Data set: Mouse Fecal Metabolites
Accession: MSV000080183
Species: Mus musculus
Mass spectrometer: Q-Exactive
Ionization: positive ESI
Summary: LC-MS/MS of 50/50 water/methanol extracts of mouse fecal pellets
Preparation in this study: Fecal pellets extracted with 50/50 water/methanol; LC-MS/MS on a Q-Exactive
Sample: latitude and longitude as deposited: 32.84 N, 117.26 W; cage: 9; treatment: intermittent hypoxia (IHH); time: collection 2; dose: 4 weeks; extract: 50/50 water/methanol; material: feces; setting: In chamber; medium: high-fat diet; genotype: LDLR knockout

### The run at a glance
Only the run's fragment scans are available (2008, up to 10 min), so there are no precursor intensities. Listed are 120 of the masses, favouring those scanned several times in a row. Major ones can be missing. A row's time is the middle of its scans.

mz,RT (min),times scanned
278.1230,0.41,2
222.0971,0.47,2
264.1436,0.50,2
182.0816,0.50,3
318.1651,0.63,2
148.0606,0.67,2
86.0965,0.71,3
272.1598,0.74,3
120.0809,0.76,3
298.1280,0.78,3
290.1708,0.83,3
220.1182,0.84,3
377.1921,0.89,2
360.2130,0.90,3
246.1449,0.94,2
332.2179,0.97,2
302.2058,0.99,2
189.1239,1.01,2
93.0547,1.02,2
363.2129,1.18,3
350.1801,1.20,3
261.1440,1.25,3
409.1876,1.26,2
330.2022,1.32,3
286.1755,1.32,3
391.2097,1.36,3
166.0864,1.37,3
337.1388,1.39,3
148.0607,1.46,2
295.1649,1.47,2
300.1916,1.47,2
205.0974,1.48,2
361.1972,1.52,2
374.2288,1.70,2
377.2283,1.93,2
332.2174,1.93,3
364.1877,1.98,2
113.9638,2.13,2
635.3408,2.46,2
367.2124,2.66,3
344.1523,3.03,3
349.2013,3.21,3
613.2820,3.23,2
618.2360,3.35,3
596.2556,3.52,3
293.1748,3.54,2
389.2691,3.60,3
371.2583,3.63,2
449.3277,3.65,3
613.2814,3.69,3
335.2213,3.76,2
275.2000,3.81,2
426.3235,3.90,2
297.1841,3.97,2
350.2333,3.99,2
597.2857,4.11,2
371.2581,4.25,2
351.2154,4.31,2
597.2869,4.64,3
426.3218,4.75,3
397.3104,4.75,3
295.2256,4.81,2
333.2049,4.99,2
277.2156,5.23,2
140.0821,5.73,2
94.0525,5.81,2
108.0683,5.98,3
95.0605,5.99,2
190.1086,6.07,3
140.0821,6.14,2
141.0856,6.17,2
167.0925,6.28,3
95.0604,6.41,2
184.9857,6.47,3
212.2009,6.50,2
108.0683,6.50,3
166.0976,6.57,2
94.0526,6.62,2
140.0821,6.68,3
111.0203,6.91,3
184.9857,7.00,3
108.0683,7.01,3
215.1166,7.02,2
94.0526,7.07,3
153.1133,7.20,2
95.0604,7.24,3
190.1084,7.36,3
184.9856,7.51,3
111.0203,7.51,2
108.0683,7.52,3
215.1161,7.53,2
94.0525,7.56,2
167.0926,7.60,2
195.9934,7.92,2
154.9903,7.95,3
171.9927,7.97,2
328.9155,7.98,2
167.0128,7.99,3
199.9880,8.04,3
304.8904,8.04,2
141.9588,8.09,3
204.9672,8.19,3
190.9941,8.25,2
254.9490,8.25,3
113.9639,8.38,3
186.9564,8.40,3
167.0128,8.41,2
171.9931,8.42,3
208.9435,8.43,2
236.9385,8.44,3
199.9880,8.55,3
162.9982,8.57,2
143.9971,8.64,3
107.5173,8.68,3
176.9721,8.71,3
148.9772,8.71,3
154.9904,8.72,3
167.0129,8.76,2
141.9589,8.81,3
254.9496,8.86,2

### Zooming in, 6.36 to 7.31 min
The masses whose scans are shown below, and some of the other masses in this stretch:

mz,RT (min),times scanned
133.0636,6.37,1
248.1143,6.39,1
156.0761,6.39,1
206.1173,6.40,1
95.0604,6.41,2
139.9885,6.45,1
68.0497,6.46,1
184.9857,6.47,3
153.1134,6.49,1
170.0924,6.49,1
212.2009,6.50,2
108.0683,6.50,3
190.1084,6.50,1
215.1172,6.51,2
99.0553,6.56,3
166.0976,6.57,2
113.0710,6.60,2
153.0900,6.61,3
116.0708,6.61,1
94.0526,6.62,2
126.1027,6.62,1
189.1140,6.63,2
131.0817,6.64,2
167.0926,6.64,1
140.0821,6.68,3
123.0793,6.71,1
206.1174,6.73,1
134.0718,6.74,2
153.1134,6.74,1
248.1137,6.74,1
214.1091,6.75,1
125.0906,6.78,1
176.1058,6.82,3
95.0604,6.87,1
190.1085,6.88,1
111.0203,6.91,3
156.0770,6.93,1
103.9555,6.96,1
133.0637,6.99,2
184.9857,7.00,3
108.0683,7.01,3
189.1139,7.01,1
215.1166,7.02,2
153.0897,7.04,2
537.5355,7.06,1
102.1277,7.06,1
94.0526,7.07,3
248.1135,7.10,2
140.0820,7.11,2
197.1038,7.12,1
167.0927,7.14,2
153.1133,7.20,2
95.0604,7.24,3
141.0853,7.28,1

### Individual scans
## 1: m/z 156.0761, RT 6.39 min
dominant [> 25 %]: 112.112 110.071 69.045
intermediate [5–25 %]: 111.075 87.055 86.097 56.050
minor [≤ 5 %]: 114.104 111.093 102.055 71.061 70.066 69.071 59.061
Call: Tentatively histidine, NC(Cc1c[nH]cn1)C(=O)O (C6H9N3O2, [M+H]+). Estimated probability 0.61.
Possible structures for C6H9N3O2 [M+H]+ (probability): histidine, NC(Cc1c[nH]cn1)C(=O)O (0.61); other (0.39)
Peaks: 110.071 = C5H8N3+ (CH2O2 lost); 102.055 = C4H8NO2+ (C2H2N2 lost); 87.055 = C3H7N2O+ (C3H3NO lost); 69.045 = C3H5N2+ (C3H5NO2 lost); 56.050 = C3H6N+

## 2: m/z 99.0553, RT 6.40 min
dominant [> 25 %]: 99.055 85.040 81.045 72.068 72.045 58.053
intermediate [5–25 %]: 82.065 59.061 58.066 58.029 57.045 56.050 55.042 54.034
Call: C4H7N2O+; most likely C4H6N2O as [M+H]+. No structure assigned. Estimated probability 0.88.
Peaks: 99.055 = C4H7N2O+ precursor; 85.040 = C3H5N2O+ (CH2 lost); 81.045 = C4H5N2+ (H2O lost); 72.045 = C3H6NO+ (HCN lost); 58.029 = C2H4NO+ (C2H3N lost); 57.045 = C2H5N2+ (C2H2O lost); 56.050 = C3H6N+ (HNCO lost); 54.034 = C3H4N+ (CH3NO lost)

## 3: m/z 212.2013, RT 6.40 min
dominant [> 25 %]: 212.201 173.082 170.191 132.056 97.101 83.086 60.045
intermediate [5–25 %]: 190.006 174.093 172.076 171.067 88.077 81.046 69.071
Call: Neutral losses: C2H2O to 170.191. Small ions: 170.191 C11H24N+, 97.101 C7H13+, 88.077 C4H10NO+, 83.086 C6H11+, 69.071 C5H9+, 60.045 C2H6NO+.

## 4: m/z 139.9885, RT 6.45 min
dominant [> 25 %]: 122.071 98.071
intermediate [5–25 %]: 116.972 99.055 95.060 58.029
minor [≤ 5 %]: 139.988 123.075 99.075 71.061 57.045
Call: No confident match or formula.

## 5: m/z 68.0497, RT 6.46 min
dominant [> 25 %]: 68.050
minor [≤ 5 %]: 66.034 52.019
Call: C4H6N+; most likely C4H5N as [M+H]+. No structure assigned.

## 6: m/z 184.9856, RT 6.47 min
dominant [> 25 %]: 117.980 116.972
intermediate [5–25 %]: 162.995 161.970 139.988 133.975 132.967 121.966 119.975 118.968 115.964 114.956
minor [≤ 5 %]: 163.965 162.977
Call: Likely inorganic or metal-containing ion. Estimated probability 0.80.

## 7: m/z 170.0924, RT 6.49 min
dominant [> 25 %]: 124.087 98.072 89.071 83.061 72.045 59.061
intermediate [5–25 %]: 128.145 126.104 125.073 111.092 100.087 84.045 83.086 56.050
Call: C7H12N3O2+; most likely C7H11N3O2 as [M+H]+. No structure assigned. This scan alone may not settle the call. Estimated probability 0.75.
Possible structures (probability): 1-Methyl-L-histidine, Cn1cnc(CC(N)C(=O)O)c1 as [M+H]+ (0.06); 3-methylhistidine, C[n+]1c[nH]cc1CC(N)C(=O)O as [M+H]+ (0.05); 2-(1H-imidazol-5-ylmethylamino)propanoic acid, CC(NCc1cnc[nH]1)C(=O)O as [M+H]+ (0.04); other (0.85)
Peaks: 124.087 = C6H10N3+ (CH2O2 lost); 111.092 = C6H11N2+ (CHNO2 lost); 100.087 = C4H10N3+ (C3H2O2 lost); 89.071 = C3H9N2O+ (C4H3NO lost); 84.045 = C4H6NO+ (C3H6N2O lost); 83.086 = C6H11+ (CHN3O2 lost); 83.061 = C4H7N2+ (C3H5NO2 lost); 72.045 = C3H6NO+ (C4H6N2O lost); 59.061 = C2H7N2+; 56.050 = C3H6N+

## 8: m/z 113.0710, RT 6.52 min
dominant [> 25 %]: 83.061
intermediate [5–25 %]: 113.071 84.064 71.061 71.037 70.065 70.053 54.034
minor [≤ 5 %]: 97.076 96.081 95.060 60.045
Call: C5H9N2O+; most likely C5H8N2O as [M+H]+. No structure assigned. Estimated probability 0.78.
Peaks: 113.071 = C5H9N2O+ precursor; 95.060 = C5H7N2+ (H2O lost); 83.061 = C4H7N2+ (CH2O lost); 71.061 = C3H7N2+ (C2H2O lost); 70.065 = C4H8N+ (HNCO lost); 60.045 = C2H6NO+ (C3H3N lost); 54.034 = C3H4N+ (C2H5NO lost)

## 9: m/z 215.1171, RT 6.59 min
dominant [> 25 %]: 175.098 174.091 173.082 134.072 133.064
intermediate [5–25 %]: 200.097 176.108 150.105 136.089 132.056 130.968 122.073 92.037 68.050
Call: Tentative formulas, best first: C13H15N2O+, score 0.68. Top candidate: [M+H]+ of C13H14N2O. Under C13H15N2O+: fragments: 176.108 C11H14NO+, 174.091 C11H12NO+, 133.064 C9H9O+, 68.050 C4H6N+.

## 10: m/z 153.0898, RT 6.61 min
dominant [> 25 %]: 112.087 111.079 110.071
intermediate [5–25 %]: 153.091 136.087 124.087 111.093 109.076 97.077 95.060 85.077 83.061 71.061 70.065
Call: Ion formula probably C9H13O2+. This scan alone may not settle the call. Estimated probability 0.55.
Peaks: 153.091 = C9H13O2+ precursor; 136.087 = C9H12O+•; 111.079 = C7H11O+ (C2H2O lost)

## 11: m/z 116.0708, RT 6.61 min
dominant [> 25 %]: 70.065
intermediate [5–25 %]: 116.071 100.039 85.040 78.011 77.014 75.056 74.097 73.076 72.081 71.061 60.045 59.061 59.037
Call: [M+H]+ of C5H9NO2, probably Proline, O=C(O)C1CCCN1. Estimated probability 0.71. Likely class: Carboxylic acids and derivatives.
Possible structures for C5H9NO2 [M+H]+ (probability): Proline, O=C(O)C1CCCN1 (0.71); 2-(prop-1-enylamino)acetic acid, CC=CNCC(=O)O (0.05); other (0.24)
Peaks: 116.071 = C5H10NO2+ precursor; 100.039 = C4H6NO2+ (CH4 lost); 72.081 = C4H10N+ (CO2 lost); 70.065 = C4H8N+ pyrrolinium (proline/pyrrolidine immonium); 60.045 = C2H6NO+ (C3H4O lost)

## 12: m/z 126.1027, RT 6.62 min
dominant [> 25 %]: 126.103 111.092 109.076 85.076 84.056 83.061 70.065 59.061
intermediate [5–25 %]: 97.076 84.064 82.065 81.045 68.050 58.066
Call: Composition C6H12N3+; not identified further. Estimated probability 1.00.
Peaks: 126.103 = C6H12N3+ precursor; 109.076 = C6H9N2+ (NH3 lost); 97.076 = C5H9N2+ (CH3N lost); 85.076 = C4H9N2+ (C2H3N lost); 84.056 = C3H6N3+ (C3H6 lost); 83.061 = C4H7N2+ (C2H5N lost); 82.065 = C5H8N+ (CH4N2 lost); 81.045 = C4H5N2+ (C2H7N lost); 70.065 = C4H8N+ (C2H4N2 lost); 68.050 = C4H6N+ (C2H6N2 lost); 59.061 = C2H7N2+ (C4H5N lost); 58.066 = C3H8N+ (C3H4N2 lost)

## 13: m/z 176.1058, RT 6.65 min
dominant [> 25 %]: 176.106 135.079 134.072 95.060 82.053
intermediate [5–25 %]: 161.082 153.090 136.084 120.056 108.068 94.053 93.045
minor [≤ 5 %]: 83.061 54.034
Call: Ion formula probably C11H14NO+. This spectrum alone may not be enough to confirm it.

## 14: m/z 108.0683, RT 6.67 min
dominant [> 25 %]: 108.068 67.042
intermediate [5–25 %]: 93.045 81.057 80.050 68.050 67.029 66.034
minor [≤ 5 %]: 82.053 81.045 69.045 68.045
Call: Neutral losses: HCN to 81.057. Small ions: 93.045 C5H5N2+, 80.050 C5H6N+, 69.045 C3H5N2+, 68.050 C4H6N+, 67.029 C3H3N2+, 66.034 C4H4N+.

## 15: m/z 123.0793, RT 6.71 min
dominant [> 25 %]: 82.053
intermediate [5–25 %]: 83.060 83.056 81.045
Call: Small ions: 83.060 C4H7N2+, 81.045 C4H5N2+.

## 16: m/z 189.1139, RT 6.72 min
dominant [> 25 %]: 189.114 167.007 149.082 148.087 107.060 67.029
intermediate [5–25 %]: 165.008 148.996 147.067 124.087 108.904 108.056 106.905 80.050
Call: Ion formula probably C10H13N4+. Estimated probability 0.69.
Peaks: 189.114 = C10H13N4+ precursor; 149.082 = C7H9N4+ (C3H4 lost); 148.087 = C8H10N3+ (C2H3N lost); 147.067 = C7H7N4+ (C3H6 lost); 124.087 = C6H10N3+ (C4H3N lost); 108.056 = C5H6N3+ (C5H7N lost); 107.060 = C6H7N2+ (C4H6N2 lost); 80.050 = C5H6N+; 67.029 = C3H3N2+

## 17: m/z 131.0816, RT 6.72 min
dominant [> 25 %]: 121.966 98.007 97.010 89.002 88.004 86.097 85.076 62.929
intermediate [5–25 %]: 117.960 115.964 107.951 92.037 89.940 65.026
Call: Composition C5H11N2O2+; not identified further. This scan alone may not settle the call. Much of the strong signal is not assigned to this ion.

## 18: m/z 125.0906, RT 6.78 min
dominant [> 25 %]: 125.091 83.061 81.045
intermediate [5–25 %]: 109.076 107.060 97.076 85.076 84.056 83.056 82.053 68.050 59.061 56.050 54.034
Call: C6H10N3+; most likely C6H9N3 as [M+H]+. No structure assigned. What was isolated is the M+1 isotope of that ion. Estimated probability 0.79.

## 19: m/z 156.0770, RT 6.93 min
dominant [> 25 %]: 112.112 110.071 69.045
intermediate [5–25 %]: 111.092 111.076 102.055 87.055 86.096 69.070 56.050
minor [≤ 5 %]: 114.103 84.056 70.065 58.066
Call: Tentatively histidine, NC(Cc1c[nH]cn1)C(=O)O (C6H9N3O2, [M+H]+). Estimated probability 0.61.
Possible structures for C6H9N3O2 [M+H]+ (probability): histidine, NC(Cc1c[nH]cn1)C(=O)O (0.61); other (0.39)
Peaks: 110.071 = C5H8N3+ (CH2O2 lost); 102.055 = C4H8NO2+ (C2H2N2 lost); 87.055 = C3H7N2O+ (C3H3NO lost); 70.065 = C4H8N+ (C2H2N2O2 lost); 69.070 = C5H9+ (CHN3O2 lost); 69.045 = C3H5N2+ (C3H5NO2 lost); 56.050 = C3H6N+

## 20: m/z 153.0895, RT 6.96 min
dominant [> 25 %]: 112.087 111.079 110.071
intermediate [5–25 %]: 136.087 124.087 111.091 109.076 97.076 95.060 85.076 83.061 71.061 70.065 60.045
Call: Neutral losses: C2H2O to 111.079. Small ions: 109.076 C6H9N2+, 97.076 C5H9N2+, 95.060 C5H7N2+, 85.076 C4H9N2+, 83.061 C4H7N2+.

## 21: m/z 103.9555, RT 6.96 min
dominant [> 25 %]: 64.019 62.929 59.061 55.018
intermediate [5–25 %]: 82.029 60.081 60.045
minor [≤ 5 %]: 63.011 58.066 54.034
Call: No confident match or formula.

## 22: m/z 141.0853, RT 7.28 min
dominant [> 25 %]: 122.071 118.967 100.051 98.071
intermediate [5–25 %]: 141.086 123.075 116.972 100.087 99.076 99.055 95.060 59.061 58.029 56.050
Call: C6H10N3O+; most likely C6H9N3O as [M+H]+. No structure assigned. What was isolated is the M+1 isotope of that ion. Estimated probability 0.79.

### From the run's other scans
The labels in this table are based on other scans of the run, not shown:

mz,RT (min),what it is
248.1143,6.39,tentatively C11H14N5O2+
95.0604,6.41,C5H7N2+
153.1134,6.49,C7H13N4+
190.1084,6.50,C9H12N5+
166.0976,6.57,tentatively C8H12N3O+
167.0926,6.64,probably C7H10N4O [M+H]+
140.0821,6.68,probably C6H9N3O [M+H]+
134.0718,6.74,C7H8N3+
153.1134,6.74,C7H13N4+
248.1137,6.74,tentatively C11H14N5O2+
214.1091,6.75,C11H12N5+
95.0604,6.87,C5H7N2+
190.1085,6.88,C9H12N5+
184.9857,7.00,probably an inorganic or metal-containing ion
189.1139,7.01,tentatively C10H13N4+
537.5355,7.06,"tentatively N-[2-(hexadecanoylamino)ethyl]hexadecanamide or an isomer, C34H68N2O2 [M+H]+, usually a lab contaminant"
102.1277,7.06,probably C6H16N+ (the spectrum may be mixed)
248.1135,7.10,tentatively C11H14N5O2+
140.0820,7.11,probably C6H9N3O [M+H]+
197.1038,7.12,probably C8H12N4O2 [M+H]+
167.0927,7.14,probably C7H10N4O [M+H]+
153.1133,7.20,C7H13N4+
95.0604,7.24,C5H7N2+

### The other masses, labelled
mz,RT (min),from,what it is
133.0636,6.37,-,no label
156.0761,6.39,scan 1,"tentatively histidine, C6H9N3O2 [M+H]+"
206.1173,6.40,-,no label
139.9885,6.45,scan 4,no label
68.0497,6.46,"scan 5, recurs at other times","probably C4H5N [M+H]+ (perhaps background, or a peak's tail)"
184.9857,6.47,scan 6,probably an inorganic or metal-containing ion
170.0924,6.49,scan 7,probably C7H11N3O2 [M+H]+
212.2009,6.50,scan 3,no label
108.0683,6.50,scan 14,no label
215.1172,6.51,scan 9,no label
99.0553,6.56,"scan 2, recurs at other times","probably C4H6N2O [M+H]+ (perhaps background, or a peak's tail)"
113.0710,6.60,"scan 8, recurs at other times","probably C5H8N2O [M+H]+ (perhaps background, or a peak's tail)"
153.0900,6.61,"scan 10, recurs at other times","tentatively C9H13O2+ (perhaps background, or a peak's tail)"
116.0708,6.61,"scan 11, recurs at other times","likely Proline, C5H9NO2 [M+H]+ (perhaps background, or a peak's tail)"
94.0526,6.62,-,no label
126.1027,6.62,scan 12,C6H12N3+
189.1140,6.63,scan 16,tentatively C10H13N4+
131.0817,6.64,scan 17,probably C5H11N2O2+ (the spectrum may be mixed)
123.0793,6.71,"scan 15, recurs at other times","no label (perhaps background, or a peak's tail)"
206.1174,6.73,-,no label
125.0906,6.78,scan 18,perhaps an isotope peak of C6H10N3+
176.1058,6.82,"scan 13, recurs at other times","tentatively C11H14NO+ (perhaps background, or a peak's tail)"
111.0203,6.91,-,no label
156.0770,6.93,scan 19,"tentatively histidine, C6H9N3O2 [M+H]+"
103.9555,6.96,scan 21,no label
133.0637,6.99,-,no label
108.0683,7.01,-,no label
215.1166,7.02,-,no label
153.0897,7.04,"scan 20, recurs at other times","no label (perhaps background, or a peak's tail)"
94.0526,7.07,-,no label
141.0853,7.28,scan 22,perhaps an isotope peak of C6H10N3O+